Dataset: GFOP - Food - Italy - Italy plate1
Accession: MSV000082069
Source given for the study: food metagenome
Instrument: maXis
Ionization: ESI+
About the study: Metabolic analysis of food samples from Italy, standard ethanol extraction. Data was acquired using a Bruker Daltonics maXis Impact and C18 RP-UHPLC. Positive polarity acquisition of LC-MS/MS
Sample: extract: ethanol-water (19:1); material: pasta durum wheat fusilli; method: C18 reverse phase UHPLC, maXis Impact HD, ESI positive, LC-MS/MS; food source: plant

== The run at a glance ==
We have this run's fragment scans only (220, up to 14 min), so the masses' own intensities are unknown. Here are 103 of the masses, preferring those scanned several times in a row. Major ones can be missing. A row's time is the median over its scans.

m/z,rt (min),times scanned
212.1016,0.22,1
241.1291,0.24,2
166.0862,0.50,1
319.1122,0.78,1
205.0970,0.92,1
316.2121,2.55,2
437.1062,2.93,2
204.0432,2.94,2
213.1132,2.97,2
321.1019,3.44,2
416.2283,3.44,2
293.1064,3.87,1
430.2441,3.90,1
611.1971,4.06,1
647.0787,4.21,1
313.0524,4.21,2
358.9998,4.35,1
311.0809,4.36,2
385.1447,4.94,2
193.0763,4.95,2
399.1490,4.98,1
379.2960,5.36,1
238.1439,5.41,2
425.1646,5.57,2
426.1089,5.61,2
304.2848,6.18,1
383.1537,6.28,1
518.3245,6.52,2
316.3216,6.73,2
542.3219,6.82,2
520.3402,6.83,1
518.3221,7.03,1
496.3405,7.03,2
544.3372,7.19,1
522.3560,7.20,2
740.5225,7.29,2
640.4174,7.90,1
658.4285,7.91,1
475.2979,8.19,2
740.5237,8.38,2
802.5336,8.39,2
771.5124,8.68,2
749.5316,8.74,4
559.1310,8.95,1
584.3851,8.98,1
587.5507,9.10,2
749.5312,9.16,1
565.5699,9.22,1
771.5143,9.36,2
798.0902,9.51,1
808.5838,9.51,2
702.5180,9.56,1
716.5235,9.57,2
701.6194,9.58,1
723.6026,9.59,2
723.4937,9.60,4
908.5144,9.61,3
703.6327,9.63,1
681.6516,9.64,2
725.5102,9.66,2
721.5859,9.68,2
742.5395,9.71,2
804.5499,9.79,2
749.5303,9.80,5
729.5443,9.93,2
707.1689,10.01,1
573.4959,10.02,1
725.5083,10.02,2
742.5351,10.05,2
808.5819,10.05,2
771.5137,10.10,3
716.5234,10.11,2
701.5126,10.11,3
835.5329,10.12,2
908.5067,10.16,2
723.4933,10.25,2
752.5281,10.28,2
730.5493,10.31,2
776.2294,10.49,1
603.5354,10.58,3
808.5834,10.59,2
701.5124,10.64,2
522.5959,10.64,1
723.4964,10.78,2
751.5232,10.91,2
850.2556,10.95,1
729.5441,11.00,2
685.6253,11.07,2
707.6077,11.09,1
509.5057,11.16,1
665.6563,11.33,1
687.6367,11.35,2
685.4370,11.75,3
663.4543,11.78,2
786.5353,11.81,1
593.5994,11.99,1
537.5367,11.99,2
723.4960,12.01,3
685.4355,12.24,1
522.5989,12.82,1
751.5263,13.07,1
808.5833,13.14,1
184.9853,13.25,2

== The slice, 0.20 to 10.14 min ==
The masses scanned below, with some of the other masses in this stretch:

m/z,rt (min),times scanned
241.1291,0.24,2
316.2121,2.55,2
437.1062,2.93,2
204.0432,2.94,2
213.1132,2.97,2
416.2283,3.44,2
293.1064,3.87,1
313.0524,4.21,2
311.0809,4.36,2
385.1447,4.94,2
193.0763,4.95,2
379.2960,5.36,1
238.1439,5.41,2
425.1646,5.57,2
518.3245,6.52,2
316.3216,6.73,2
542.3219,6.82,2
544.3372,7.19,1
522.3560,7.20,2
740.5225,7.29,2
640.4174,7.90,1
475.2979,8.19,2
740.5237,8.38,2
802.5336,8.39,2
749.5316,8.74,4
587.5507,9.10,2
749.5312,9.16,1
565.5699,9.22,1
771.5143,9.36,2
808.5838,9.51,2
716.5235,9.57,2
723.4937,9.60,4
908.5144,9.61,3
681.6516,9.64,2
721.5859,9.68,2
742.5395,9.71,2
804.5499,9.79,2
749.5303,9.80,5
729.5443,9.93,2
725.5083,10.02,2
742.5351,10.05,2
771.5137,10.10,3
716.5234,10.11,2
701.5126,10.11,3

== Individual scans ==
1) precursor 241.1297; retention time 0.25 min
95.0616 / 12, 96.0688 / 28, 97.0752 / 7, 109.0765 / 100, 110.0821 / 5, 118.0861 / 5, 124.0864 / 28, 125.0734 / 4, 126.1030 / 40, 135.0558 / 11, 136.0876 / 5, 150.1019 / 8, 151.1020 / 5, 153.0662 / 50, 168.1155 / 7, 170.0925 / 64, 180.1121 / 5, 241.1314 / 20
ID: Putatively Anserine (C10H16N4O3, [M+H]+): Cn1cncc1CC(N=C(O)CCN)C(=O)O. Belongs to Peptidomimetics.
Annotated peaks: 97.0752 C5H9N2+ | 109.0765 C6H9N2+ | 124.0864 C6H10N3+ | 126.1030 C6H12N3+ | 135.0558 C7H7N2O+ | 150.1019 C8H12N3+ (loss of C2H5NO3) | 153.0662 C7H9N2O2+ (loss of C3H8N2O) | 170.0925 C7H12N3O2+ (loss of C3H5NO) | 180.1121 C9H14N3O+ (loss of CH3NO2) | 241.1314 C10H17N4O3+ (precursor)

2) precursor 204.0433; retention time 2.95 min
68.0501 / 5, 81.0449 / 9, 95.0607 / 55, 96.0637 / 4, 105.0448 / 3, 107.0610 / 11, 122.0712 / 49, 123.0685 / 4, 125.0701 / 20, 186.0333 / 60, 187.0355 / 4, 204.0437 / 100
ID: C6H10N3O3S+; most likely C6H9N3O3S as [M+H]+. No structure assigned.
Annotated peaks: 68.0501 C4H6N+ | 81.0449 C4H5N2+ | 95.0607 C5H7N2+ | 105.0448 C6H5N2+ | 107.0610 C6H7N2+ (loss of H3NO3S) | 122.0712 C6H8N3+ (loss of H2O3S) | 125.0701 C6H9N2O+ (loss of HNO2S) | 186.0333 C6H8N3O2S+ (loss of H2O) | 204.0437 C6H10N3O3S+ (precursor)

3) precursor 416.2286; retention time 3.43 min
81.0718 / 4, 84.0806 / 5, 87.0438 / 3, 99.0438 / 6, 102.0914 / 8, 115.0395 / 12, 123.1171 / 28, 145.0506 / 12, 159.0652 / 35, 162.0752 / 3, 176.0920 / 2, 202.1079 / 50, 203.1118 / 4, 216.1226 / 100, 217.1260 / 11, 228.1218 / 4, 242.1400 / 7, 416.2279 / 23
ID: C20H34NO8+; most likely C20H33NO8 as [M+H]+. No structure assigned.
Annotated peaks: 84.0806 C5H10N+ | 99.0438 C5H7O2+ | 102.0914 C5H12NO+ | 115.0395 C5H7O3+ | 123.1171 C9H15+ | 159.0652 C7H11O4+ | 202.1079 C9H16NO4+ | 216.1226 C10H18NO4+ | 416.2279 C20H34NO8+ (precursor)
Candidates for C20H33NO8 [M+H]+, with the chance of each: COC(=O)CCC(=O)OCCN1C(C)(C)CC(OC(=O)CCC(=O)O)CC1(C)C (in silico), p=0.17 | other, p=0.83

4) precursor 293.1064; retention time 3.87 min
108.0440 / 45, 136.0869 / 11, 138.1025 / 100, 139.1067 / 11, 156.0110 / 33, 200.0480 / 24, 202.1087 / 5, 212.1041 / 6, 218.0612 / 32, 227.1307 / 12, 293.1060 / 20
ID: Level 3: related to the [M+H]+ ion of Sulfisomidine, Cc1cc(NS(=O)(=O)c2ccc(N)cc2)nc(C)n1, with +CH2 (+14.0157 Da). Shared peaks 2, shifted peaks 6. So [M+H]+ of C13H16N4O2S. Likely change: one more CH2 (methylated form or homolog). The formula is firmer than the structure.
Annotated peaks: 108.0440 C6H6NO+ | 136.0869 C7H10N3+ | 138.1025 C7H12N3+ | 156.0110 C6H6NO2S+ | 200.0480 C7H10N3O2S+ (loss of C6H7N) | 218.0612 C10H10N4S+• | 293.1060 C13H17N4O2S+ (precursor)

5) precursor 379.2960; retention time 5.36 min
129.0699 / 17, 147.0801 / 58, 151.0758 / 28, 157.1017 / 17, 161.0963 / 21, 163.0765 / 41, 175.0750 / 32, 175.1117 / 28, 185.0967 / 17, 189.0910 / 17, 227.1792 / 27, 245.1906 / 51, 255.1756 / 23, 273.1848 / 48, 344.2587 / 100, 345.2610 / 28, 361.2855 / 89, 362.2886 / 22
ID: Best ion formula, uncertain: C22H39N2O3+.
Annotated peaks: 129.0699 C10H9+ | 147.0801 C10H11O+ | 151.0758 C9H11O2+ | 157.1017 C12H13+ | 161.0963 C11H13O+ | 175.0750 C11H11O2+ | 175.1117 C12H15O+ | 185.0967 C13H13O+ | 189.0910 C12H13O2+ | 245.1906 C17H25O+ | 344.2587 C22H34NO2+ (loss of H2O + NH3) | 361.2855 C22H37N2O2+ (loss of H2O)

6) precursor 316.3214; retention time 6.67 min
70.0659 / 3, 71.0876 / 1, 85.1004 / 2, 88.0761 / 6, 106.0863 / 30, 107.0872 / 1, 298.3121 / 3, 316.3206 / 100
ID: The ion is C19H42NO2+.
Annotated peaks: 85.1004 C6H13+ | 316.3206 C19H42NO2+ (precursor)

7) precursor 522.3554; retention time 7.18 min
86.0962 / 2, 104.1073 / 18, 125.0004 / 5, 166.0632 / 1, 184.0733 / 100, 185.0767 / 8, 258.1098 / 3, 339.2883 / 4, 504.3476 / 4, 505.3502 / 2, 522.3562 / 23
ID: Level 3: LPC 18:1 | C26H52NO7P | [M+H]+. Double-bond position and branching are not determined.
Annotated peaks: 104.1073 C5H14NO+ | 125.0004 C2H6O4P+ | 184.0733 C5H15NO4P+ | 522.3562 C26H53NO7P+ (precursor)

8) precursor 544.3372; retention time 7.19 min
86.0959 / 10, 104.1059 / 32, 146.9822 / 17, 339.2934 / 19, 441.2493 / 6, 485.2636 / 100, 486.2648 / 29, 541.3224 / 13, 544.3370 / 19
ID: Elutes with scan 7, and the two masses fit one molecule, C26H52NO7P, as [M+H]+ there and [M+Na]+ here. That would make the ion C26H52NNaO7P+.
Annotated peaks: 86.0959 C5H12N+ | 146.9822 C2H5NaO4P+ | 339.2934 C24H37N+• | 485.2636 C23H43NaO7P+ (loss of C3H9N) | 544.3370 C26H52NNaO7P+ (precursor)

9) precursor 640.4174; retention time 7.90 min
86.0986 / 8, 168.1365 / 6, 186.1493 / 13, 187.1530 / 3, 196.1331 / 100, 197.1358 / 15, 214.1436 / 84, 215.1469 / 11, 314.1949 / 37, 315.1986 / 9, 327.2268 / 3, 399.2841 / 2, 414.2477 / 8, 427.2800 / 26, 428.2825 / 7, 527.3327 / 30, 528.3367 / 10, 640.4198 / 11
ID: Putatively Enniatin B (C33H57N3O9, [M+H]+): CC(C)C1OC(=O)C(C(C)C)N(C)C(=O)C(C(C)C)OC(=O)C(C(C)C)N(C)C(=O)C(C(C)C)OC(=O)C(C(C)C)N(C)C1=O. (Organic acids and derivatives / Peptidomimetics).
Annotated peaks: 186.1493 C10H20NO2+ | 196.1331 C11H18NO2+ | 214.1436 C11H20NO3+ | 314.1949 C16H28NO5+ | 327.2268 C17H31N2O4+ | 399.2841 C21H39N2O5+ | 414.2477 C21H36NO7+ | 427.2800 C22H39N2O6+ | 527.3327 C27H47N2O8+ | 640.4198 C33H58N3O9+ (precursor)

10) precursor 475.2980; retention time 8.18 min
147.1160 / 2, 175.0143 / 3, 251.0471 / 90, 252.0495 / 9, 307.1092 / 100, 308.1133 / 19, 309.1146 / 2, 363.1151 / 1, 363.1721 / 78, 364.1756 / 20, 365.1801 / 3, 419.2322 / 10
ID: C28H44O4P+; most likely C28H43O4P as [M+H]+. No structure assigned. Class: Organic phosphoric acids and derivatives.
Annotated peaks: 251.0471 C12H12O4P+ | 307.1092 C16H20O4P+ | 363.1721 C20H28O4P+

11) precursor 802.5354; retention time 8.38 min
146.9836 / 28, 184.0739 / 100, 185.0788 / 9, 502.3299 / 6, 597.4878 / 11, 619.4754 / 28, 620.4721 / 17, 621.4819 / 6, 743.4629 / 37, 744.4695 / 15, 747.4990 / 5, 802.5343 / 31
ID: The ion is C44H78NNaO8P+. Class: Glycerophospholipids.
Annotated peaks: 146.9836 C4H4O4P+ | 502.3299 C26H49NO6P+ | 597.4878 C39H65O4+ | 743.4629 C41H69NaO8P+ (loss of C3H9N) | 744.4695 C41H70NaO8P+• | 802.5343 C44H78NNaO8P+ (precursor)

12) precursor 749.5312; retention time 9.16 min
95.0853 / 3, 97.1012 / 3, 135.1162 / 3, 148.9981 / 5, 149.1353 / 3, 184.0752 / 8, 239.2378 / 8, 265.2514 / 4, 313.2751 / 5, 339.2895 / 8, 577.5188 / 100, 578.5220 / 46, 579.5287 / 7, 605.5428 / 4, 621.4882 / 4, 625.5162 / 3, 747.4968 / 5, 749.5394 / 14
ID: C40H78O10P+; most likely C40H77O10P as [M+H]+. No structure assigned. Class: Glycerophospholipids.
Annotated peaks: 239.2378 C16H31O+ | 339.2895 C21H39O3+ | 577.5188 C37H69O4+ | 749.5394 C40H78O10P+ (precursor)

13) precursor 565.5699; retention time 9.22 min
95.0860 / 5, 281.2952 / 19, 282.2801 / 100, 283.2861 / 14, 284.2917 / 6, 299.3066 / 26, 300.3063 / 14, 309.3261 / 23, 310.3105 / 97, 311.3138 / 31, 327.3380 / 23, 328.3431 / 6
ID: C36H73N2O2+; most likely C36H72N2O2 as [M+H]+. No structure assigned. Class: Fatty Acyls.
Annotated peaks: 95.0860 C7H11+ | 281.2952 C18H37N2+ | 282.2801 C18H36NO+ | 299.3066 C18H39N2O+ | 309.3261 C20H41N2+ | 310.3105 C20H40NO+ | 327.3380 C20H43N2O+
Candidates for C36H72N2O2 [M+H]+, with the chance of each: N-[2-(hexadecanoylamino)ethyl]octadecanamide, CCCCCCCCCCCCCCCCCC(=O)NCCNC(=O)CCCCCCCCCCCCCCC, p=0.59 | other, p=0.41

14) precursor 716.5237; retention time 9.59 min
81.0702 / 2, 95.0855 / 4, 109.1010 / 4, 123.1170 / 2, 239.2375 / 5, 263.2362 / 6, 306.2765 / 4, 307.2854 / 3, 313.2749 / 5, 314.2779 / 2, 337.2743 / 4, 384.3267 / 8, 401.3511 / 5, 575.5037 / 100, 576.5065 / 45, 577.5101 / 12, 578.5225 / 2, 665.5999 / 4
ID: PE 34:2, C39H74NO8P, [M+H]+; phosphatidylethanolamine by its class-specific fragments.
Annotated peaks: 109.1010 C8H13+ | 239.2375 C16H31O+ | 263.2362 C18H31O+ | 313.2749 C19H37O3+ | 384.3267 C26H42NO+ | 575.5037 C37H67O4+

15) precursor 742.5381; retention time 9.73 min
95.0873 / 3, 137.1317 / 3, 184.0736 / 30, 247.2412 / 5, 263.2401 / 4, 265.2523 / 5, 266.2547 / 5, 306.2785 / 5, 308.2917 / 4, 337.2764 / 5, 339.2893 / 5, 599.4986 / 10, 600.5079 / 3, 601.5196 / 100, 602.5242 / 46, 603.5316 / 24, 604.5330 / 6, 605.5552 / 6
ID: The ion is C41H77NO8P+. Class: Glycerophospholipids.
Annotated peaks: 184.0736 C5H15NO4P+ | 247.2412 C18H31+ | 265.2523 C18H33O+ | 306.2785 C20H36NO+ | 339.2893 C21H39O3+ | 601.5196 C39H69O4+

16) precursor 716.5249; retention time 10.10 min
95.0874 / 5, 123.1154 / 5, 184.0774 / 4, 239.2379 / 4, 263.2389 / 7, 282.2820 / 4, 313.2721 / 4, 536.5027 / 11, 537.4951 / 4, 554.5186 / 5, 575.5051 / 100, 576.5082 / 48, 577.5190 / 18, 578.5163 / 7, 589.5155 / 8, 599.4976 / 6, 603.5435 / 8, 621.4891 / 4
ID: Fragments are those of a phosphatidylethanolamine. Mass fits PE 34:2, C39H74NO8P, as [M+H]+. Sum composition; the individual chains are not resolved.
Annotated peaks: 239.2379 C16H31O+ | 536.5027 C34H66NO3+ | 575.5051 C37H67O4+ | 577.5190 C37H69O4+ | 578.5163 C36H68NO4+

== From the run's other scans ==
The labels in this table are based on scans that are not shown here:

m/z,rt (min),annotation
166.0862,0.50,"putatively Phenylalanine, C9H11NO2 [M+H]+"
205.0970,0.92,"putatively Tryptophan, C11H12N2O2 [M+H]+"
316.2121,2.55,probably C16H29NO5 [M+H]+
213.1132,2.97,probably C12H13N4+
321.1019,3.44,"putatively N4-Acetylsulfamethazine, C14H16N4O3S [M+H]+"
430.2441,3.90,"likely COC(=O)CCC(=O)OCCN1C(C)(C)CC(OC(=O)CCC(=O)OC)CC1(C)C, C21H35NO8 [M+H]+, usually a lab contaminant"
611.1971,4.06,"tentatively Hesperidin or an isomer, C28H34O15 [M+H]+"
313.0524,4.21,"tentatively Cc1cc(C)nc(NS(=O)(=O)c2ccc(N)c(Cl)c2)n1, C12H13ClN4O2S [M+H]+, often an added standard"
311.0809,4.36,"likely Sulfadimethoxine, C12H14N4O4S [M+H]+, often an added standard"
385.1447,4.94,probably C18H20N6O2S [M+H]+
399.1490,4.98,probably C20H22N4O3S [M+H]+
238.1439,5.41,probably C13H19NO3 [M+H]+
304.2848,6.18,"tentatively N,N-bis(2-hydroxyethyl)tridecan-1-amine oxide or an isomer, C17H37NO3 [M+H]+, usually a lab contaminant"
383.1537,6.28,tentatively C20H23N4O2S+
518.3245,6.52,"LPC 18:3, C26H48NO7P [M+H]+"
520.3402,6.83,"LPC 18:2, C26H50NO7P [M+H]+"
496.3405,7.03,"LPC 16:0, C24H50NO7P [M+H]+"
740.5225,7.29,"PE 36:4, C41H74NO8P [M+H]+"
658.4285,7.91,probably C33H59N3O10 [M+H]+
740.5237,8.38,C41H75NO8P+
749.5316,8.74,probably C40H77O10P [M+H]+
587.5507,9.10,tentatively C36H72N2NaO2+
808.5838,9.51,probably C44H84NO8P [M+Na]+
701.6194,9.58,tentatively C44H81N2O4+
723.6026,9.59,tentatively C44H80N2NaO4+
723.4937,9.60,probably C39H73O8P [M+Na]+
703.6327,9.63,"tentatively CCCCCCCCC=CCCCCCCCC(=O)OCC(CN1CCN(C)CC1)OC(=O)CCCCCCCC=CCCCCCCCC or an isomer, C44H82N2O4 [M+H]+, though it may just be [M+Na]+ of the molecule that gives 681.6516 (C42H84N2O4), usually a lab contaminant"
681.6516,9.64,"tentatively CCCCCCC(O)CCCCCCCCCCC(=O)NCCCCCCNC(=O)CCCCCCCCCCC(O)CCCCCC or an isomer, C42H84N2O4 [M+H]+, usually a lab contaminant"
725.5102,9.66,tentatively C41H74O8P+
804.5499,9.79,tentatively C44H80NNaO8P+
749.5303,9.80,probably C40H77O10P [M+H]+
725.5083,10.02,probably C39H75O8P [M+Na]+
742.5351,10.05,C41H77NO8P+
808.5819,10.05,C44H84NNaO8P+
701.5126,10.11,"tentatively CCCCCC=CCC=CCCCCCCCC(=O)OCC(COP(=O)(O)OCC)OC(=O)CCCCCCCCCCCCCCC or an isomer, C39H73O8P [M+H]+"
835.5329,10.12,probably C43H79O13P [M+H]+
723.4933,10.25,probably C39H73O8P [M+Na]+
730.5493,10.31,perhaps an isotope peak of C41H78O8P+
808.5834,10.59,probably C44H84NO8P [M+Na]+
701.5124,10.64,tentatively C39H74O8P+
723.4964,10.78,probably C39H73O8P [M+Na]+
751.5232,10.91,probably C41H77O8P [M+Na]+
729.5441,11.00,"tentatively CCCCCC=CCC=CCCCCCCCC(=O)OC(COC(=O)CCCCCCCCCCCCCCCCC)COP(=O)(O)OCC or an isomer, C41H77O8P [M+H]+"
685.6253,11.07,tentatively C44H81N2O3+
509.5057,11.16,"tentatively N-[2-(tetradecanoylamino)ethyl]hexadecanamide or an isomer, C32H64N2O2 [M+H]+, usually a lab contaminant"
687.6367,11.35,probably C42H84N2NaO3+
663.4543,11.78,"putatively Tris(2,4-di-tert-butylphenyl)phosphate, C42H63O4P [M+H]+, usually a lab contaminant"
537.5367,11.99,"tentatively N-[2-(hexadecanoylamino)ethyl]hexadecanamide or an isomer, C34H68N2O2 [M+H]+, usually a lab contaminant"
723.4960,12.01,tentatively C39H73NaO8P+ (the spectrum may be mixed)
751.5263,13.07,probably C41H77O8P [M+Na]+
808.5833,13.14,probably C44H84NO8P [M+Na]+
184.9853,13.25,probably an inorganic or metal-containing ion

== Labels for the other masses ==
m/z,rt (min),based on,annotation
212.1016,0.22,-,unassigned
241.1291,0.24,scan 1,"putatively Anserine, C10H16N4O3 [M+H]+"
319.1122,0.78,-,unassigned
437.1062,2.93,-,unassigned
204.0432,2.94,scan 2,probably C6H9N3O3S [M+H]+
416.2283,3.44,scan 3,probably C20H33NO8 [M+H]+
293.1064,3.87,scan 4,probably C13H16N4O2S [M+H]+
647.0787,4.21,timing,"probably [2M+Na]+ of the molecule that gives 313.0524 (tentatively Cc1cc(C)nc(NS(=O)(=O)c2ccc(N)c(Cl)c2)n1), often an added standard"
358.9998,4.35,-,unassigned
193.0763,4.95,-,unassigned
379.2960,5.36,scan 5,tentatively C22H39N2O3+
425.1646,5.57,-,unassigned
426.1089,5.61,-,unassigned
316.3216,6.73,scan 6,C19H42NO2+
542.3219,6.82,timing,probably [M+Na]+ of the molecule that gives 520.3402 (LPC 18:2)
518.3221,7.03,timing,probably [M+Na]+ of the molecule that gives 496.3405 (LPC 16:0)
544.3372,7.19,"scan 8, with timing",probably [M+Na]+ of the molecule that gives 522.3560 (LPC 18:1)
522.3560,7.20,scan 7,"LPC 18:1, C26H52NO7P [M+H]+"
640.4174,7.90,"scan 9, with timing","putatively Enniatin B, C33H57N3O9 [M+H]+, though it may just be [M+H-H2O]+ of the molecule that gives 658.4285 (C33H59N3O10)"
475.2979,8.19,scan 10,probably C28H43O4P [M+H]+
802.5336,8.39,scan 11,C44H78NNaO8P+
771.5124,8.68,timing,probably [M+Na]+ of the molecule that gives 749.5316 (C40H77O10P)
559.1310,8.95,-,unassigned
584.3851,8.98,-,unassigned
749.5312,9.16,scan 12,probably C40H77O10P [M+H]+
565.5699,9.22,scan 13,probably C36H72N2O2 [M+H]+
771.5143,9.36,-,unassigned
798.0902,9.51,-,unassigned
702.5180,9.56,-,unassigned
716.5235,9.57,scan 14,"PE 34:2, C39H74NO8P [M+H]+"
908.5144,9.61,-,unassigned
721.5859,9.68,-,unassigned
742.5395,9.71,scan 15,C41H77NO8P+
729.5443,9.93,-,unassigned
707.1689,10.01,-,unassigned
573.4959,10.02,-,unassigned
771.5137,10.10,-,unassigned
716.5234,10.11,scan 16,"PE 34:2, C39H74NO8P [M+H]+"
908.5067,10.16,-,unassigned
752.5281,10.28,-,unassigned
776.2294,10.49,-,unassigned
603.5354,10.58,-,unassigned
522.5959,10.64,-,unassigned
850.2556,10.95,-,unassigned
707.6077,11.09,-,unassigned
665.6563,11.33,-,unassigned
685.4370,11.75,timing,"probably [M+Na]+ of the molecule that gives 663.4543 (putatively Tris(2,4-di-tert-butylphenyl)phosphate), usually a lab contaminant"
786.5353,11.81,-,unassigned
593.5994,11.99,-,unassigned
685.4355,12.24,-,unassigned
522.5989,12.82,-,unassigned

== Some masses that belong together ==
- At 4.21 min, 2 masses probably come from one molecule, tentatively Cc1cc(C)nc(NS(=O)(=O)c2ccc(N)c(Cl)c2)n1 (C12H13ClN4O2S), often an added standard: 313.0524 [M+H]+ and 647.0787 [2M+Na]+.
- At 6.83 min, 2 masses probably come from one molecule, LPC 18:2 (C26H50NO7P): 520.3402 [M+H]+ and 542.3219 [M+Na]+.
- At 7.03 min, 2 masses probably come from one molecule, LPC 16:0 (C24H50NO7P): 496.3405 [M+H]+ and 518.3221 [M+Na]+.
- At 7.20 min, 2 masses probably come from one molecule, LPC 18:1 (C26H52NO7P): 522.3560 [M+H]+ and 544.3372 [M+Na]+.
- At 8.74 min, 2 masses probably come from one molecule, C40H77O10P: 749.5316 [M+H]+ and 771.5124 [M+Na]+.
- At 11.78 min, 2 masses probably come from one molecule, putatively Tris(2,4-di-tert-butylphenyl)phosphate (C42H63O4P), usually a lab contaminant: 663.4543 [M+H]+ and 685.4370 [M+Na]+.